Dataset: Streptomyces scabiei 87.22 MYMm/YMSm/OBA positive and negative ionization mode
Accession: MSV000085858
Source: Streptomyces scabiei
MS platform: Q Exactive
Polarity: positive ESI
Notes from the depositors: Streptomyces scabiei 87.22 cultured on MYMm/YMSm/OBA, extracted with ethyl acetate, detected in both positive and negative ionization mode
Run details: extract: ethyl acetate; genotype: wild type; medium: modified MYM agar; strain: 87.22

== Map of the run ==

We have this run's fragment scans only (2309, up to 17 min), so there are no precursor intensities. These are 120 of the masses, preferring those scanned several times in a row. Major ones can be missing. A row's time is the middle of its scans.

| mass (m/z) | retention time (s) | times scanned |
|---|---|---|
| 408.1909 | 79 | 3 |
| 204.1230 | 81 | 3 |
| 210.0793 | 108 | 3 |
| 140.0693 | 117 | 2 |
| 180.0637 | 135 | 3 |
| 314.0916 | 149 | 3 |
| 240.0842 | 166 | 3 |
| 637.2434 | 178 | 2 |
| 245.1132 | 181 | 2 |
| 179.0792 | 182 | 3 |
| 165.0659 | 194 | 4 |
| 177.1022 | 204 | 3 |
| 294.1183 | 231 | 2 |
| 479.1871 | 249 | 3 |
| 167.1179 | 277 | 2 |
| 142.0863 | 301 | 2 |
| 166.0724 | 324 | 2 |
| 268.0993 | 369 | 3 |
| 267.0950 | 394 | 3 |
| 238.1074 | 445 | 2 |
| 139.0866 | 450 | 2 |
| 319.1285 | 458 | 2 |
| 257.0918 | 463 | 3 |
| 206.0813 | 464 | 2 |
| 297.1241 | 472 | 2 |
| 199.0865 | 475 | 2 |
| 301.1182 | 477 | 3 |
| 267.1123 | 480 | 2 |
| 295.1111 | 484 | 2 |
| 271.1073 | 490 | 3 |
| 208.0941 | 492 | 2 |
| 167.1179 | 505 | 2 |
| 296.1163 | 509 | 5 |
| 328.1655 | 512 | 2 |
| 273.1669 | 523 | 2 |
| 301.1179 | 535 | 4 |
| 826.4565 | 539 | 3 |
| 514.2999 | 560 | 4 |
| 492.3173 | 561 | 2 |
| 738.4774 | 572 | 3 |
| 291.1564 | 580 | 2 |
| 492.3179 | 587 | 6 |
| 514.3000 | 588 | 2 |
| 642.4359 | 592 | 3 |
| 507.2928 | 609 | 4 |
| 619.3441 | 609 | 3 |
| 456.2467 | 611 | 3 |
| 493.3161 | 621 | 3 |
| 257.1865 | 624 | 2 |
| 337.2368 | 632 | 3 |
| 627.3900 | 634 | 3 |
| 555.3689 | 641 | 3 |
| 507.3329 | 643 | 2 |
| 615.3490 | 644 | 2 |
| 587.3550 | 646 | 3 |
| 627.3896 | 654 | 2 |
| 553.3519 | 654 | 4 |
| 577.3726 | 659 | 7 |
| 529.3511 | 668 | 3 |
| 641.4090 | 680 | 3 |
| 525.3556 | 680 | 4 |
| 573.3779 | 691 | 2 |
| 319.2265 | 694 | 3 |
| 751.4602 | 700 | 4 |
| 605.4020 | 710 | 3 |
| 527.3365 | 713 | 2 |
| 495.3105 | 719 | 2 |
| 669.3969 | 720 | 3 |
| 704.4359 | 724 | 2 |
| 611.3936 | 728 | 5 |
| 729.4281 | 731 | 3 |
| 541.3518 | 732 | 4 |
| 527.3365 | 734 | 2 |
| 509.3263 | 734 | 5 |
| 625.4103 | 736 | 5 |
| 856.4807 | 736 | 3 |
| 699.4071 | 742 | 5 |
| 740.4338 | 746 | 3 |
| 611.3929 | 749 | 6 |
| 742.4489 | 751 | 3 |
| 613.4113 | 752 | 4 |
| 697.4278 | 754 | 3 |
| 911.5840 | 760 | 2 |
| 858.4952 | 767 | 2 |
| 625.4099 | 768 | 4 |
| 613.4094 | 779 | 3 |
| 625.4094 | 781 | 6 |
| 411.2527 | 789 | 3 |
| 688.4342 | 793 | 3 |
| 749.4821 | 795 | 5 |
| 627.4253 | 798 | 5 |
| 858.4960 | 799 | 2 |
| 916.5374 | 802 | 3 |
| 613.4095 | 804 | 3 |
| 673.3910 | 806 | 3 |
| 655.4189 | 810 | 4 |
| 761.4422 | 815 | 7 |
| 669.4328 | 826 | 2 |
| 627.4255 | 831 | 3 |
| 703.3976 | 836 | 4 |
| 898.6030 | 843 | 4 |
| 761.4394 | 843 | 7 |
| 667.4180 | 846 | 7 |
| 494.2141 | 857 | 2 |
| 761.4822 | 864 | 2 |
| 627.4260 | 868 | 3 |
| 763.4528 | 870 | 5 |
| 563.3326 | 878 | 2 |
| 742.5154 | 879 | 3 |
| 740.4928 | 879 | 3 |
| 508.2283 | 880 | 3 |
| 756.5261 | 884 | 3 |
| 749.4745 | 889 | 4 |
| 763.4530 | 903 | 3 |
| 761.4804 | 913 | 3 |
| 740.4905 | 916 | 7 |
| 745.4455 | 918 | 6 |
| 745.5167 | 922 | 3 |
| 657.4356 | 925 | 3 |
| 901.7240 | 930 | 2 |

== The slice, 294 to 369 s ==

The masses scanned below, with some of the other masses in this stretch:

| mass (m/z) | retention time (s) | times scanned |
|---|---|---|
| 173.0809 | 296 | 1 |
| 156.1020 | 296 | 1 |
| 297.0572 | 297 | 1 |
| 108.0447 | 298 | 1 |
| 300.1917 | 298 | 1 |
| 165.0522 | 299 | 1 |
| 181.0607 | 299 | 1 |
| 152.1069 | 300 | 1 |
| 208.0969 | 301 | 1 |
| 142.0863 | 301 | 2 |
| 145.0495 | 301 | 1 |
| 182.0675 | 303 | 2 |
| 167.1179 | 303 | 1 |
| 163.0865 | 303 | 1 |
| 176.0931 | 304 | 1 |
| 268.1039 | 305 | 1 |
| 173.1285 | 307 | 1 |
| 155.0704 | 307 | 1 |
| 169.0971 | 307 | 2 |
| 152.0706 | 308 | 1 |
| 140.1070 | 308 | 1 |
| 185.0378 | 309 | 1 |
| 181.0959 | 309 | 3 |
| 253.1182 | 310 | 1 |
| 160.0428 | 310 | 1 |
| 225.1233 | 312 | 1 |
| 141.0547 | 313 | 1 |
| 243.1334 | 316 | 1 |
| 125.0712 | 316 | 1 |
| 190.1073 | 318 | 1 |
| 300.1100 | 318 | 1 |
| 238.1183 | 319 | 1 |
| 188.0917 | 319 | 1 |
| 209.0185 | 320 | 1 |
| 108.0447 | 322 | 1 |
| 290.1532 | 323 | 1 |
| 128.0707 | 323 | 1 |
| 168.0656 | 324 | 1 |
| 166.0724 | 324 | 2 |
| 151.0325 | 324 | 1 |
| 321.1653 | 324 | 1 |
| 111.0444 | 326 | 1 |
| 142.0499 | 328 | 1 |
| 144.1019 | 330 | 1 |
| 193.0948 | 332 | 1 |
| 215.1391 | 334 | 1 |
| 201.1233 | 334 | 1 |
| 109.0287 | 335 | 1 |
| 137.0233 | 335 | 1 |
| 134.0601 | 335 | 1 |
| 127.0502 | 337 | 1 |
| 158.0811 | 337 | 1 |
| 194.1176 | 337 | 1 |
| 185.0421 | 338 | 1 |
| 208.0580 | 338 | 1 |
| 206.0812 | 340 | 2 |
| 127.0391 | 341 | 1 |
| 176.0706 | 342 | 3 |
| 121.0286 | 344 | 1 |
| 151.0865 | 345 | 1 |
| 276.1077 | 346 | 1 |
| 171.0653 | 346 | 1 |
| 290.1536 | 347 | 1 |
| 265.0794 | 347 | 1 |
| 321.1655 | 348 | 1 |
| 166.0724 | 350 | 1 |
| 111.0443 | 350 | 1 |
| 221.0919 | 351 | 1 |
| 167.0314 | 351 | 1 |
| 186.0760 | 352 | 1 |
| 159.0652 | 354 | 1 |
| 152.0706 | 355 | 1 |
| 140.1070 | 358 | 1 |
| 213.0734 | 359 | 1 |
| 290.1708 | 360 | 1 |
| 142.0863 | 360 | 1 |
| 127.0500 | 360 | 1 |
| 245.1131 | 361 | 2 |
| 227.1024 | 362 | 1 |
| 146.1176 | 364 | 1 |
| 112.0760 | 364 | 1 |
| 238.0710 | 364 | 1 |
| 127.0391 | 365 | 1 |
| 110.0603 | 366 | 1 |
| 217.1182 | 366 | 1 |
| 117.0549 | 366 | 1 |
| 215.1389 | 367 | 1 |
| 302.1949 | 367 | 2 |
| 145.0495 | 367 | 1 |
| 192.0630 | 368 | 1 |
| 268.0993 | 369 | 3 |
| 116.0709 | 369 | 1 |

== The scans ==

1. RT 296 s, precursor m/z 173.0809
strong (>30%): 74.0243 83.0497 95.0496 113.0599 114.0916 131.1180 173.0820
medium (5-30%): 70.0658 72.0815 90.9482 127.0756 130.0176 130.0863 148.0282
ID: Precursor loses CH2O2 to 127.0756, C2H4O2 to 113.0599. Small ions: 127.0756 C7H11O2+, 113.0599 C6H9O2+, 95.0496 C6H7O+, 83.0497 C5H7O+.

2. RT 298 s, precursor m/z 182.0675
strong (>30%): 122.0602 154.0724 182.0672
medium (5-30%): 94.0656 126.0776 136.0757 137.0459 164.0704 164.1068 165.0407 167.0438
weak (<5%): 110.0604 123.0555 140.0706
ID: Likely formula C6H7N5O2 ([M+H]+, ion C6H8N5O2+). Confidence 0.98.
Annotated peaks:
  m/z 137.0459 C5H5N4O+ (loss of CH3NO)
  m/z 154.0724 C5H8N5O+ (loss of CO)
  m/z 165.0407 C6H5N4O2+ (loss of NH3)
  m/z 167.0438 C5H5N5O2+•
  m/z 182.0672 C6H8N5O2+ (precursor)

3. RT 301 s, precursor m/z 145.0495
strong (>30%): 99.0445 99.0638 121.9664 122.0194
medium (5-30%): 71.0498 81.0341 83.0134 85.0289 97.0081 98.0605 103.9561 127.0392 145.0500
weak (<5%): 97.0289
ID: Composition C6H9O4+; not identified further. Some main peaks are unassigned, so the spectrum may be mixed.

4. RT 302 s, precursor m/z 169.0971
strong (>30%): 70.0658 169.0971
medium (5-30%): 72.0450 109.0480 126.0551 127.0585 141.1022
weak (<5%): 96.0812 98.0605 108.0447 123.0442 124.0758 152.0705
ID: [M+H]+ of C8H12N2O2; best candidate, uncertain: Cyclo(-Ala-Pro), CC1N=C(O)C2CCCN2C1=O. Confidence 0.64. Class: Carboxylic acids and derivatives.
Structure candidates for C8H12N2O2 [M+H]+, most likely first:
  Cyclo(-Ala-Pro), CC1N=C(O)C2CCCN2C1=O: 0.64
  none of these: 0.36
Annotated peaks:
  m/z 70.0658 C4H8N+ (loss of C4H5NO2)
  m/z 72.0450 C3H6NO+ (loss of C5H7NO)
  m/z 96.0812 C6H10N+ (loss of C2H3NO2)
  m/z 98.0605 C5H8NO+ (loss of C3H5NO)
  m/z 126.0551 C6H8NO2+ (loss of C2H5N)
  m/z 141.1022 C7H13N2O+ (loss of CO)
  m/z 169.0971 C8H13N2O2+ (precursor)

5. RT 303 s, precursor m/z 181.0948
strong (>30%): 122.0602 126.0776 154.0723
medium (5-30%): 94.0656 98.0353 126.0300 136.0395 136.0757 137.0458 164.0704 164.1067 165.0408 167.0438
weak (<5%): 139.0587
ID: Likely formula C7H14N2O2 ([M+Na]+, ion C7H14N2NaO2+). This ion alone may not settle the call. Confidence 0.78.
Annotated peaks:
  m/z 94.0656 C6H8N+
  m/z 122.0602 C7H8NO+

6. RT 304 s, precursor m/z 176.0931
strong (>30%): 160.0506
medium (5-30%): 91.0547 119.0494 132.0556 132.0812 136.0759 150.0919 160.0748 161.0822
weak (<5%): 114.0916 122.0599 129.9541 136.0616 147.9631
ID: Ion formula probably C8H10N5+. The call may need more than this one scan. Some main peaks are unassigned, so the spectrum may be mixed.

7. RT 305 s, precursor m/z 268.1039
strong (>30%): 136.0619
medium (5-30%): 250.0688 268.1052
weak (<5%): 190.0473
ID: Tentatively Adenosine, Nc1ncnc2c1ncn2C1OC(CO)C(O)C1O or a related isomer (C10H13N5O4, [M+H]+). Confidence 0.60. Class: Purine nucleosides.
Structure candidates for C10H13N5O4 [M+H]+, most likely first:
  Adenosine, Nc1ncnc2c1ncn2C1OC(CO)C(O)C1O: 0.36
  none of these: 0.64
Annotated peaks:
  m/z 136.0619 C5H6N5+
  m/z 268.1052 C10H14N5O4+ (precursor)

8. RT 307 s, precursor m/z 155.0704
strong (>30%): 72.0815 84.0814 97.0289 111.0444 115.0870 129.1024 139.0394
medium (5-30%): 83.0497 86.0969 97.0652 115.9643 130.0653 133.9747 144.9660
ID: Small ions: 139.0394 C7H7O3+, 111.0444 C6H7O2+, 97.0652 C6H9O+, 97.0289 C5H5O2+, 83.0497 C5H7O+.

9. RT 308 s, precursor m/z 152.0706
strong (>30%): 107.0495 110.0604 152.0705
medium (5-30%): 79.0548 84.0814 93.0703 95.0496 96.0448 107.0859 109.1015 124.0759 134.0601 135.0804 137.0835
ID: Composition C8H10NO2+; not identified further. A better scan would help confirm this. Confidence 0.98.
Annotated peaks:
  m/z 79.0548 C6H7+ (loss of C2H3NO2)
  m/z 93.0703 C7H9+ (loss of CHNO2)
  m/z 95.0496 C6H7O+ (loss of C2H3NO)
  m/z 96.0448 C5H6NO+ (loss of C3H4O)
  m/z 107.0495 C7H7O+ (loss of CH3NO)
  m/z 110.0604 C6H8NO+ (loss of C2H2O)
  m/z 124.0759 C7H10NO+ (loss of CO)
  m/z 134.0601 C8H8NO+ (loss of H2O)
  m/z 152.0705 C8H10NO2+ (precursor)

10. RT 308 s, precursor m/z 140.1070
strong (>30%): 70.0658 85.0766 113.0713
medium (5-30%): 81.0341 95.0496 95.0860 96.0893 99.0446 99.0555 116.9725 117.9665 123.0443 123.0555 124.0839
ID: Likely formula C8H13NO ([M+H]+, ion C8H14NO+). Some main peaks are unassigned, so the spectrum may be mixed.

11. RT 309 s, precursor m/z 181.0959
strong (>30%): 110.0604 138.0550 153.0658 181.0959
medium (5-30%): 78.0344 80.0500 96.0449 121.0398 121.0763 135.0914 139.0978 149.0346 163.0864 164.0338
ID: Precursor loses H2O to 163.0864, C2H4 to 153.0658, CH2O2 to 135.0914. Small ions: 163.0864 C9H11N2O+, 153.0658 C7H9N2O2+, 139.0978 C6H11N4+, 138.0550 C7H8NO2+, 121.0763 C7H9N2+, 110.0604 C6H8NO+, 96.0449 C5H6NO+, 80.0500 C5H6N+, 78.0344 C5H4N+.

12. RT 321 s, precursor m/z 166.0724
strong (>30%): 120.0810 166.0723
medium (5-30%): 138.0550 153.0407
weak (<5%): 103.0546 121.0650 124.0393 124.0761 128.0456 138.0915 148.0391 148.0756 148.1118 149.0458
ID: Ion formula probably C6H8N5O+.

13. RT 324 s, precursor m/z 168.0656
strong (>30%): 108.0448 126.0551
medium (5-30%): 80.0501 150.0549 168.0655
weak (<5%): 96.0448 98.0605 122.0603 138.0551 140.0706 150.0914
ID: Composition C8H10NO3+; not identified further. Confidence 0.99.
Annotated peaks:
  m/z 80.0501 C5H6N+ (loss of C3H4O3)
  m/z 108.0448 C6H6NO+ (loss of C2H4O2)
  m/z 122.0603 C7H8NO+ (loss of CH2O2)
  m/z 126.0551 C6H8NO2+ (loss of C2H2O)
  m/z 150.0549 C8H8NO2+ (loss of H2O)
  m/z 168.0655 C8H10NO3+ (precursor)

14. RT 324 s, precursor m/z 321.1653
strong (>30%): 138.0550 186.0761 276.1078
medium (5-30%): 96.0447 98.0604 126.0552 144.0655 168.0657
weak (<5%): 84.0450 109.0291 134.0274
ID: Composition C13H25N2O7+; not identified further. Confidence 1.00.
Annotated peaks:
  m/z 96.0447 C5H6NO+
  m/z 98.0604 C5H8NO+
  m/z 126.0552 C6H8NO2+
  m/z 138.0550 C7H8NO2+
  m/z 144.0655 C6H10NO3+
  m/z 168.0657 C8H10NO3+
  m/z 186.0761 C8H12NO4+
  m/z 276.1078 C11H18NO7+ (loss of C2H7N)

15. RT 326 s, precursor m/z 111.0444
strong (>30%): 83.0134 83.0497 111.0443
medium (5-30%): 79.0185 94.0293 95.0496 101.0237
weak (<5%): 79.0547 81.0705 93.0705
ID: Composition C6H7O2+; not identified further. May be an in-source fragment. Confidence 0.97.
Annotated peaks:
  m/z 79.0185 C5H3O+ (loss of CH4O)
  m/z 83.0134 C4H3O2+ (loss of C2H4)
  m/z 83.0497 C5H7O+ (loss of CO)
  m/z 111.0443 C6H7O2+ (precursor)

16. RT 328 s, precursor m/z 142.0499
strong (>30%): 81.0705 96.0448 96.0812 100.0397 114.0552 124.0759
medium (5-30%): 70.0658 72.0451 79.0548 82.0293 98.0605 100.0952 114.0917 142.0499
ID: Composition C6H8NO3+; not identified further. Confidence 0.99.
Annotated peaks:
  m/z 70.0658 C4H8N+ (loss of C2O3)
  m/z 72.0451 C3H6NO+ (loss of C3H2O2)
  m/z 82.0293 C4H4NO+ (loss of C2H4O2)
  m/z 96.0448 C5H6NO+ (loss of CH2O2)
  m/z 98.0605 C5H8NO+ (loss of CO2)
  m/z 100.0397 C4H6NO2+ (loss of C2H2O)
  m/z 114.0552 C5H8NO2+ (loss of CO)
  m/z 142.0499 C6H8NO3+ (precursor)

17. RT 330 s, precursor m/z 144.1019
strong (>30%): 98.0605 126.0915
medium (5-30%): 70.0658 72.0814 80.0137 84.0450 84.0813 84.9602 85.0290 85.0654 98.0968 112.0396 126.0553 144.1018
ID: Composition C7H14NO2+; not identified further. Confidence 1.00.
Annotated peaks:
  m/z 70.0658 C4H8N+ (loss of C3H6O2)
  m/z 72.0814 C4H10N+ (loss of C3H4O2)
  m/z 84.0450 C4H6NO+ (loss of C3H8O)
  m/z 84.0813 C5H10N+ (loss of C2H4O2)
  m/z 85.0290 C4H5O2+ (loss of C3H9N)
  m/z 85.0654 C5H9O+ (loss of C2H5NO)
  m/z 98.0605 C5H8NO+ (loss of C2H6O)
  m/z 98.0968 C6H12N+ (loss of CH2O2)
  m/z 126.0915 C7H12NO+ (loss of H2O)
  m/z 144.1018 C7H14NO2+ (precursor)

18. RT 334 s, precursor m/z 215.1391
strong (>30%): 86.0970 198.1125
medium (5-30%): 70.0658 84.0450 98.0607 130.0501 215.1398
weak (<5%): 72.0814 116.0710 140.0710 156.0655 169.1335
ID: Likely formula C10H18N2O3 ([M+H]+, ion C10H19N2O3+). Confidence 0.97. Class: Carboxylic acids and derivatives.
Structure candidates for C10H18N2O3 [M+H]+, most likely first:
  2-amino-5-oxo-5-piperidin-1-ylpentanoic acid, NC(CCC(=O)N1CCCCC1)C(=O)O (in silico): 0.13
  none of these: 0.87
Annotated peaks:
  m/z 70.0658 C4H8N+
  m/z 84.0450 C4H6NO+
  m/z 86.0970 C5H12N+
  m/z 98.0607 C5H8NO+
  m/z 130.0501 C5H8NO3+ (loss of C5H11N)
  m/z 169.1335 C9H17N2O+ (loss of CH2O2)
  m/z 198.1125 C10H16NO3+ (loss of NH3)
  m/z 215.1398 C10H19N2O3+ (precursor)

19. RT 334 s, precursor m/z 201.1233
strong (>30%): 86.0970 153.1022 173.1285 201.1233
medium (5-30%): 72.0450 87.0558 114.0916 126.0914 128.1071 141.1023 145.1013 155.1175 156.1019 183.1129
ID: Likely formula C9H16N2O3 ([M+H]+, ion C9H17N2O3+). Confidence 0.95. Class: Carboxylic acids and derivatives.
Annotated peaks:
  m/z 72.0450 C3H6NO+
  m/z 86.0970 C5H12N+
  m/z 87.0558 C3H7N2O+
  m/z 114.0916 C6H12NO+ (loss of C3H5NO2)
  m/z 126.0914 C7H12NO+ (loss of C2H5NO2)
  m/z 128.1071 C7H14NO+ (loss of C2H3NO2)
  m/z 141.1023 C7H13N2O+ (loss of C2H4O2)
  m/z 153.1022 C8H13N2O+ (loss of CH4O2)
  m/z 155.1175 C8H15N2O+ (loss of CH2O2)
  m/z 156.1019 C8H14NO2+ (loss of CH3NO)
  m/z 173.1285 C8H17N2O2+ (loss of CO)
  m/z 183.1129 C9H15N2O2+ (loss of H2O)
  m/z 201.1233 C9H17N2O3+ (precursor)

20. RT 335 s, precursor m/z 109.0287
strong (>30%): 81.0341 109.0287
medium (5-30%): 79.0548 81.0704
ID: Composition C6H5O2+; not identified further. Confidence 1.00.
Structure candidates, most likely first:
  1,4-benzoquinone, O=C1C=CC(=O)C=C1 as [M+H]+: 0.23
  1,2-Benzoquinone, O=C1C=CC=CC1=O as [M+H]+: 0.15
  5-Hydroxymethyl-2-furancarboxaldehyde, O=Cc1ccc(CO)o1 as [M+H-H2O]+: 0.14
  Pyrogallol, Oc1cccc(O)c1O as [M+H-H2O]+: 0.04
  Hydroxyquinol, Oc1ccc(O)c(O)c1 as [M+H-H2O]+: 0.03
  none of these: 0.41
Annotated peaks:
  m/z 81.0341 C5H5O+ (loss of CO)
  m/z 109.0287 C6H5O2+ (precursor)

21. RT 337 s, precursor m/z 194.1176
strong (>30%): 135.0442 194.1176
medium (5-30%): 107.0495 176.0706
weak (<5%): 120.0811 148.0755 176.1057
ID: Composition C11H16NO2+; not identified further. Confidence 1.00.
Annotated peaks:
  m/z 107.0495 C7H7O+ (loss of C4H9NO)
  m/z 135.0442 C8H7O2+ (loss of C3H9N)
  m/z 148.0755 C9H10NO+ (loss of C2H6O)
  m/z 194.1176 C11H16NO2+ (precursor)

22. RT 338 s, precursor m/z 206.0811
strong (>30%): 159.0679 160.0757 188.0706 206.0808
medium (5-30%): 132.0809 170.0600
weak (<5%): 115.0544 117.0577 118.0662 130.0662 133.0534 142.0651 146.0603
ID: Likely formula C11H11NO3 ([M+H]+, ion C11H12NO3+). Confidence 0.93.
Annotated peaks:
  m/z 132.0809 C9H10N+ (loss of C2H2O3)
  m/z 142.0651 C10H8N+ (loss of CH2O2 + H2O)
  m/z 146.0603 C9H8NO+ (loss of C2H4O2)
  m/z 159.0679 C10H9NO+•
  m/z 160.0757 C10H10NO+ (loss of CH2O2)
  m/z 170.0600 C11H8NO+ (loss of 2 H2O)
  m/z 188.0706 C11H10NO2+ (loss of H2O)
  m/z 206.0808 C11H12NO3+ (precursor)

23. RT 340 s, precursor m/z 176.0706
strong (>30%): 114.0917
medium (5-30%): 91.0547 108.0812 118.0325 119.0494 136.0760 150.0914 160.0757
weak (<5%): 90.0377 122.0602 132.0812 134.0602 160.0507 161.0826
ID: Composition C10H10NO2+; not identified further. A better scan would help confirm this. Some main peaks are unassigned, so the spectrum may be mixed.

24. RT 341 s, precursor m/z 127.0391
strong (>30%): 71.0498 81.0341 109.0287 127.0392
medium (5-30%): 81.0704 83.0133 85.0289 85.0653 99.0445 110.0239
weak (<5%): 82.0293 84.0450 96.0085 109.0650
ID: Composition C6H7O3+; not identified further. Confidence 1.00.
Annotated peaks:
  m/z 71.0498 C4H7O+ (loss of C2O2)
  m/z 81.0341 C5H5O+ (loss of CH2O2)
  m/z 83.0133 C4H3O2+ (loss of C2H4O)
  m/z 85.0289 C4H5O2+ (loss of C2H2O)
  m/z 99.0445 C5H7O2+ (loss of CO)
  m/z 109.0287 C6H5O2+ (loss of H2O)
  m/z 127.0392 C6H7O3+ (precursor)

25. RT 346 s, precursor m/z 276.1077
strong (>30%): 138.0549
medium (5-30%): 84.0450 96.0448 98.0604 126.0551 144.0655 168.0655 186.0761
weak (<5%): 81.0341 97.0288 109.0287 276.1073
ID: Composition C11H18NO7+; not identified further. Confidence 1.00.
Annotated peaks:
  m/z 84.0450 C4H6NO+
  m/z 96.0448 C5H6NO+
  m/z 98.0604 C5H8NO+
  m/z 126.0551 C6H8NO2+
  m/z 138.0549 C7H8NO2+
  m/z 144.0655 C6H10NO3+
  m/z 168.0655 C8H10NO3+
  m/z 186.0761 C8H12NO4+ (loss of C3H6O3)
  m/z 276.1073 C11H18NO7+ (precursor)

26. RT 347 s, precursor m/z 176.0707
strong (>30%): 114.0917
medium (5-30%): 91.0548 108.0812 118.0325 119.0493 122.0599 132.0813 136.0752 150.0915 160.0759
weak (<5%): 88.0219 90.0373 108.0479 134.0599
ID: Composition C10H10NO2+; not identified further. A better scan would help confirm this. Some main peaks are unassigned, so the spectrum may be mixed.

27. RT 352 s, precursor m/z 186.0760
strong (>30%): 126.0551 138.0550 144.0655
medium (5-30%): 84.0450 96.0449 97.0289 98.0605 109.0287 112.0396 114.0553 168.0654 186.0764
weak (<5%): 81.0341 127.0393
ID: Composition C8H12NO4+; not identified further. Confidence 1.00. Class: Organooxygen compounds.
Annotated peaks:
  m/z 81.0341 C5H5O+
  m/z 84.0450 C4H6NO+
  m/z 96.0449 C5H6NO+ (loss of C3H6O3)
  m/z 97.0289 C5H5O2+ (loss of C3H7NO2)
  m/z 98.0605 C5H8NO+ (loss of C3H4O3)
  m/z 109.0287 C6H5O2+ (loss of C2H7NO2)
  m/z 112.0396 C5H6NO2+ (loss of C3H6O2)
  m/z 114.0553 C5H8NO2+ (loss of C3H4O2)
  m/z 126.0551 C6H8NO2+ (loss of C2H4O2)
  m/z 127.0393 C6H7O3+ (loss of C2H5NO)
  m/z 138.0550 C7H8NO2+ (loss of CH4O2)
  m/z 144.0655 C6H10NO3+ (loss of C2H2O)
  m/z 168.0654 C8H10NO3+ (loss of H2O)
  m/z 186.0764 C8H12NO4+ (precursor)

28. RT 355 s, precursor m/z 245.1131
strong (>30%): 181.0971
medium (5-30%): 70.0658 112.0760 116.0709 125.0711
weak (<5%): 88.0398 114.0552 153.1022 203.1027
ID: Likely formula C10H16N2O5 ([M+H]+, ion C10H17N2O5+). Confidence 0.97. Class: Carboxylic acids and derivatives.
Annotated peaks:
  m/z 70.0658 C4H8N+
  m/z 112.0760 C6H10NO+
  m/z 116.0709 C5H10NO2+
  m/z 125.0711 C6H9N2O+
  m/z 181.0971 C9H13N2O2+ (loss of CH2O2 + H2O)

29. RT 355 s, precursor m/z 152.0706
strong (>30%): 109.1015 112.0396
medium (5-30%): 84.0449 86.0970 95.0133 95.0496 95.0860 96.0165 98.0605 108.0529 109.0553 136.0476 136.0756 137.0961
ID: Composition C8H10NO2+; not identified further. Confidence 0.99.
Annotated peaks:
  m/z 84.0449 C4H6NO+ (loss of C4H4O)
  m/z 95.0133 C5H3O2+ (loss of C3H7N)
  m/z 95.0496 C6H7O+ (loss of C2H3NO)
  m/z 98.0605 C5H8NO+ (loss of C3H2O)
  m/z 112.0396 C5H6NO2+ (loss of C3H4)

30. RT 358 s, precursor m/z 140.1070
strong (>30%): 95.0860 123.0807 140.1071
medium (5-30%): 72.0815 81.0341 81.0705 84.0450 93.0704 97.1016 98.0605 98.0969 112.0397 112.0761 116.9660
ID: Composition C8H14NO+; not identified further. Confidence 1.00.
Annotated peaks:
  m/z 72.0815 C4H10N+ (loss of C4H4O)
  m/z 81.0341 C5H5O+ (loss of C3H9N)
  m/z 81.0705 C6H9+ (loss of C2H5NO)
  m/z 84.0450 C4H6NO+ (loss of C4H8)
  m/z 93.0704 C7H9+ (loss of CH5NO)
  m/z 95.0860 C7H11+ (loss of CH3NO)
  m/z 97.1016 C7H13+ (loss of HNCO)
  m/z 98.0605 C5H8NO+ (loss of C3H6)
  m/z 98.0969 C6H12N+ (loss of C2H2O)
  m/z 112.0761 C6H10NO+ (loss of C2H4)
  m/z 123.0807 C8H11O+ (loss of NH3)
  m/z 140.1071 C8H14NO+ (precursor)

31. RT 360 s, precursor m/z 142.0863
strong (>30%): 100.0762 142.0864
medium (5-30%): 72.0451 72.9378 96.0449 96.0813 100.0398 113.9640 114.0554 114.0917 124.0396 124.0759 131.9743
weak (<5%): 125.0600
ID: Composition C7H12NO2+; not identified further. Confidence 1.00.
Annotated peaks:
  m/z 72.0451 C3H6NO+ (loss of C4H6O)
  m/z 96.0449 C5H6NO+ (loss of C2H6O)
  m/z 96.0813 C6H10N+ (loss of CH2O2)
  m/z 100.0398 C4H6NO2+ (loss of C3H6)
  m/z 100.0762 C5H10NO+ (loss of C2H2O)
  m/z 114.0554 C5H8NO2+ (loss of C2H4)
  m/z 114.0917 C6H12NO+ (loss of CO)
  m/z 124.0759 C7H10NO+ (loss of H2O)
  m/z 125.0600 C7H9O2+ (loss of NH3)
  m/z 142.0864 C7H12NO2+ (precursor)

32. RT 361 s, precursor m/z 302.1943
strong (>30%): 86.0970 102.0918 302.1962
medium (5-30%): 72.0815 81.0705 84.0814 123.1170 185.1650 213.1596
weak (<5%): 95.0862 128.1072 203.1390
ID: Likely formula C15H27NO5 ([M+H]+, ion C15H28NO5+). Confidence 0.70.
Structure candidates for C15H27NO5 [M+H]+, most likely first:
  CC1(C)CC(OC(=O)CCC(=O)O)CC(C)(C)N1CCO: 0.18
  CCON1C(C)(C)CC(OC(=O)CCC(=O)O)CC1(C)C: 0.05
  none of these: 0.77
Annotated peaks:
  m/z 72.0815 C4H10N+
  m/z 81.0705 C6H9+
  m/z 84.0814 C5H10N+
  m/z 86.0970 C5H12N+
  m/z 102.0918 C5H12NO+
  m/z 123.1170 C9H15+
  m/z 302.1962 C15H28NO5+ (precursor)

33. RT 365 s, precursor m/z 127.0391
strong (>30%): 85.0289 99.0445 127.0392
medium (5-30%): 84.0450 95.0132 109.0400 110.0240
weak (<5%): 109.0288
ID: Composition C6H7O3+; not identified further. Confidence 1.00.
Annotated peaks:
  m/z 85.0289 C4H5O2+ (loss of C2H2O)
  m/z 95.0132 C5H3O2+ (loss of CH4O)
  m/z 99.0445 C5H7O2+ (loss of CO)
  m/z 127.0392 C6H7O3+ (precursor)

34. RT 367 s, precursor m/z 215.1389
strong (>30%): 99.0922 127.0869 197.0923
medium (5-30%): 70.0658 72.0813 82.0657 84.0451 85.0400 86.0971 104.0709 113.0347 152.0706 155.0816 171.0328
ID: Likely formula C10H18N2O3 ([M+H]+, ion C10H19N2O3+). Confidence 0.95. Class: Carboxylic acids and derivatives.
Annotated peaks:
  m/z 70.0658 C4H8N+
  m/z 72.0813 C4H10N+
  m/z 82.0657 C5H8N+
  m/z 84.0451 C4H6NO+
  m/z 85.0400 C3H5N2O+
  m/z 86.0971 C5H12N+
  m/z 99.0922 C5H11N2+
  m/z 104.0709 C4H10NO2+
  m/z 113.0347 C4H5N2O2+
  m/z 127.0869 C6H11N2O+ (loss of C4H8O2)
  m/z 152.0706 C8H10NO2+
  m/z 155.0816 C7H11N2O2+ (loss of C3H8O)

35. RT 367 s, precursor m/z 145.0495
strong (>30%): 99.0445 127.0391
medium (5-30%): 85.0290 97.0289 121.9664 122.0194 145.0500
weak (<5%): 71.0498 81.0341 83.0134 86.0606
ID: Composition C6H9O4+; not identified further. Confidence 1.00.
Annotated peaks:
  m/z 71.0498 C4H7O+ (loss of C2H2O3)
  m/z 85.0290 C4H5O2+ (loss of C2H4O2)
  m/z 97.0289 C5H5O2+ (loss of CH4O2)
  m/z 99.0445 C5H7O2+ (loss of CH2O2)
  m/z 127.0391 C6H7O3+ (loss of H2O)
  m/z 145.0500 C6H9O4+ (precursor)

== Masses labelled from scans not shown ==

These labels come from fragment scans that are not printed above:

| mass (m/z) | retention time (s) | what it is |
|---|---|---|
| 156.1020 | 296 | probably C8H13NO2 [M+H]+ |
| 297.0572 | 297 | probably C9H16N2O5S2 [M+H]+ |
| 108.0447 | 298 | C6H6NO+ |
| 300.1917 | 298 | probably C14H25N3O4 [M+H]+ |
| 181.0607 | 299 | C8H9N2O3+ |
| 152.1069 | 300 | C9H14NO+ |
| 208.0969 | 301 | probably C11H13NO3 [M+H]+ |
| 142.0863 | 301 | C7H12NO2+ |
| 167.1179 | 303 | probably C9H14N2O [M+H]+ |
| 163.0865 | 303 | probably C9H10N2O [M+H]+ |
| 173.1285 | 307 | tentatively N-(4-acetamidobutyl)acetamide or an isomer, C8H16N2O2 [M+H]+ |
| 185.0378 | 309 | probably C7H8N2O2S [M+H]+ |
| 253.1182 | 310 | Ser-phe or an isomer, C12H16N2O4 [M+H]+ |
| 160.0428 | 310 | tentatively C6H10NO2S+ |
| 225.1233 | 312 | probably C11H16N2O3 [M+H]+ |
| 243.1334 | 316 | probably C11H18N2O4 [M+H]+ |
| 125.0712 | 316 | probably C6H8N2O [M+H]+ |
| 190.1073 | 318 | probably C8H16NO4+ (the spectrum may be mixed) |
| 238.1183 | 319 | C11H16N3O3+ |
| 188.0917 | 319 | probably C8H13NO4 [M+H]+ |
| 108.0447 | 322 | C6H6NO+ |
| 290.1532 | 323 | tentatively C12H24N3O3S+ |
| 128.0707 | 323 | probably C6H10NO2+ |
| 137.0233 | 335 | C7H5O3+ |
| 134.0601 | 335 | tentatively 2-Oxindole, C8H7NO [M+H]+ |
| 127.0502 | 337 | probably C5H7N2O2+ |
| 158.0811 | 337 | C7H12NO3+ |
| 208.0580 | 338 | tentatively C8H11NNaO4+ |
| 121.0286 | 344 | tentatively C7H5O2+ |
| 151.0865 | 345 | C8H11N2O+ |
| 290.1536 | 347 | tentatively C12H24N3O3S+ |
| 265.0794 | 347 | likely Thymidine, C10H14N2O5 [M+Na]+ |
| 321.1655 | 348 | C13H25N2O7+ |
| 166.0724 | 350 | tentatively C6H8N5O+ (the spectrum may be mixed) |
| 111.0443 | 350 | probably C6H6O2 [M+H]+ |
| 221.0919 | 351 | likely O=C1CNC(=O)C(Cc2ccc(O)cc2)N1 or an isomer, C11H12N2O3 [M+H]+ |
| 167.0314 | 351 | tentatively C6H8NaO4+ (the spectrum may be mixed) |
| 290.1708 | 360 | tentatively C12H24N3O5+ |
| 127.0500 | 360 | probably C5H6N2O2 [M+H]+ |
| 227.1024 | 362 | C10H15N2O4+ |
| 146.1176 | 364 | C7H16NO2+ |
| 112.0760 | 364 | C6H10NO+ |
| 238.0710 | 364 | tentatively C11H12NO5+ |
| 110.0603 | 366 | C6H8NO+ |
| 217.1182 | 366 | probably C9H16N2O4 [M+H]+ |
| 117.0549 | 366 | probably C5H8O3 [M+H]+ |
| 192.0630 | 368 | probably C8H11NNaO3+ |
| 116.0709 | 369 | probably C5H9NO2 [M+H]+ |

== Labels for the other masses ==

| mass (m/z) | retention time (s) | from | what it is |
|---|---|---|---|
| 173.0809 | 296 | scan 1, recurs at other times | not assigned (perhaps background, or a peak's tail) |
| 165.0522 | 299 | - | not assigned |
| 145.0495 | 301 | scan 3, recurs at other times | probably C6H9O4+ (the spectrum may be mixed) (perhaps background, or a peak's tail) |
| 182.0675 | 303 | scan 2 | probably C6H7N5O2 [M+H]+ |
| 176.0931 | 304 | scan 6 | tentatively C8H10N5+ (the spectrum may be mixed) |
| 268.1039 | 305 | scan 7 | tentatively Adenosine or an isomer, C10H13N5O4 [M+H]+ |
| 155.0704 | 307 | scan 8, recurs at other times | not assigned (perhaps background, or a peak's tail) |
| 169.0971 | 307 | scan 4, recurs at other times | tentatively Cyclo(-Ala-Pro), C8H12N2O2 [M+H]+ (perhaps background, or a peak's tail) |
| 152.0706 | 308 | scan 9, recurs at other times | probably C8H10NO2+ (perhaps background, or a peak's tail) |
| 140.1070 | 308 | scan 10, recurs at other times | probably C8H13NO [M+H]+ (the spectrum may be mixed) (perhaps background, or a peak's tail) |
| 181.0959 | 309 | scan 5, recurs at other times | probably C7H14N2O2 [M+Na]+ (perhaps background, or a peak's tail) |
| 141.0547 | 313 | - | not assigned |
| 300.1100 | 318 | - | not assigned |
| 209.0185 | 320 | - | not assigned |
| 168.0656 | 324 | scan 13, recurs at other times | C8H10NO3+ (perhaps background, or a peak's tail) |
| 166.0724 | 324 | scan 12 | tentatively C6H8N5O+ |
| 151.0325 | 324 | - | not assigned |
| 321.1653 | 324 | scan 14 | C13H25N2O7+ |
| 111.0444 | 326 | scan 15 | probably C6H7O2+ |
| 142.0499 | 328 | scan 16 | C6H8NO3+ |
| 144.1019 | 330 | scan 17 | C7H14NO2+ |
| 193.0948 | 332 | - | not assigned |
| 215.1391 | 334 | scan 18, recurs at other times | probably C10H18N2O3 [M+H]+ (perhaps background, or a peak's tail) |
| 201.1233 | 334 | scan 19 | probably C9H16N2O3 [M+H]+ |
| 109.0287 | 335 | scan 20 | C6H5O2+ |
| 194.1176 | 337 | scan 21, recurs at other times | C11H16NO2+ (perhaps background, or a peak's tail) |
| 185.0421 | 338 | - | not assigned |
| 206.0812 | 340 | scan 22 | probably C11H11NO3 [M+H]+ |
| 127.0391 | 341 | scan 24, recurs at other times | C6H7O3+ (perhaps background, or a peak's tail) |
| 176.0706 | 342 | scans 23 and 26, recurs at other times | probably C10H10NO2+ (the spectrum may be mixed) (perhaps background, or a peak's tail) |
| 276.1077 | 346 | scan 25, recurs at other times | C11H18NO7+ (perhaps background, or a peak's tail) |
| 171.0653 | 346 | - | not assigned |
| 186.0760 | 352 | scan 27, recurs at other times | C8H12NO4+ (perhaps background, or a peak's tail) |
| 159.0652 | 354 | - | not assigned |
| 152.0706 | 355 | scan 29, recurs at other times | C8H10NO2+ (perhaps background, or a peak's tail) |
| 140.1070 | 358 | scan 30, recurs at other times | C8H14NO+ (perhaps background, or a peak's tail) |
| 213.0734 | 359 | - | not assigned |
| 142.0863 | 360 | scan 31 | C7H12NO2+ |
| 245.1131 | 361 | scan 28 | probably C10H16N2O5 [M+H]+ |
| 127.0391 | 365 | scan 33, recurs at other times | C6H7O3+ (perhaps background, or a peak's tail) |
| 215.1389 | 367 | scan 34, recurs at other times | probably C10H18N2O3 [M+H]+ (perhaps background, or a peak's tail) |
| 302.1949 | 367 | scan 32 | probably C15H27NO5 [M+H]+ |
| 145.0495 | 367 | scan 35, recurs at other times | C6H9O4+ (perhaps background, or a peak's tail) |
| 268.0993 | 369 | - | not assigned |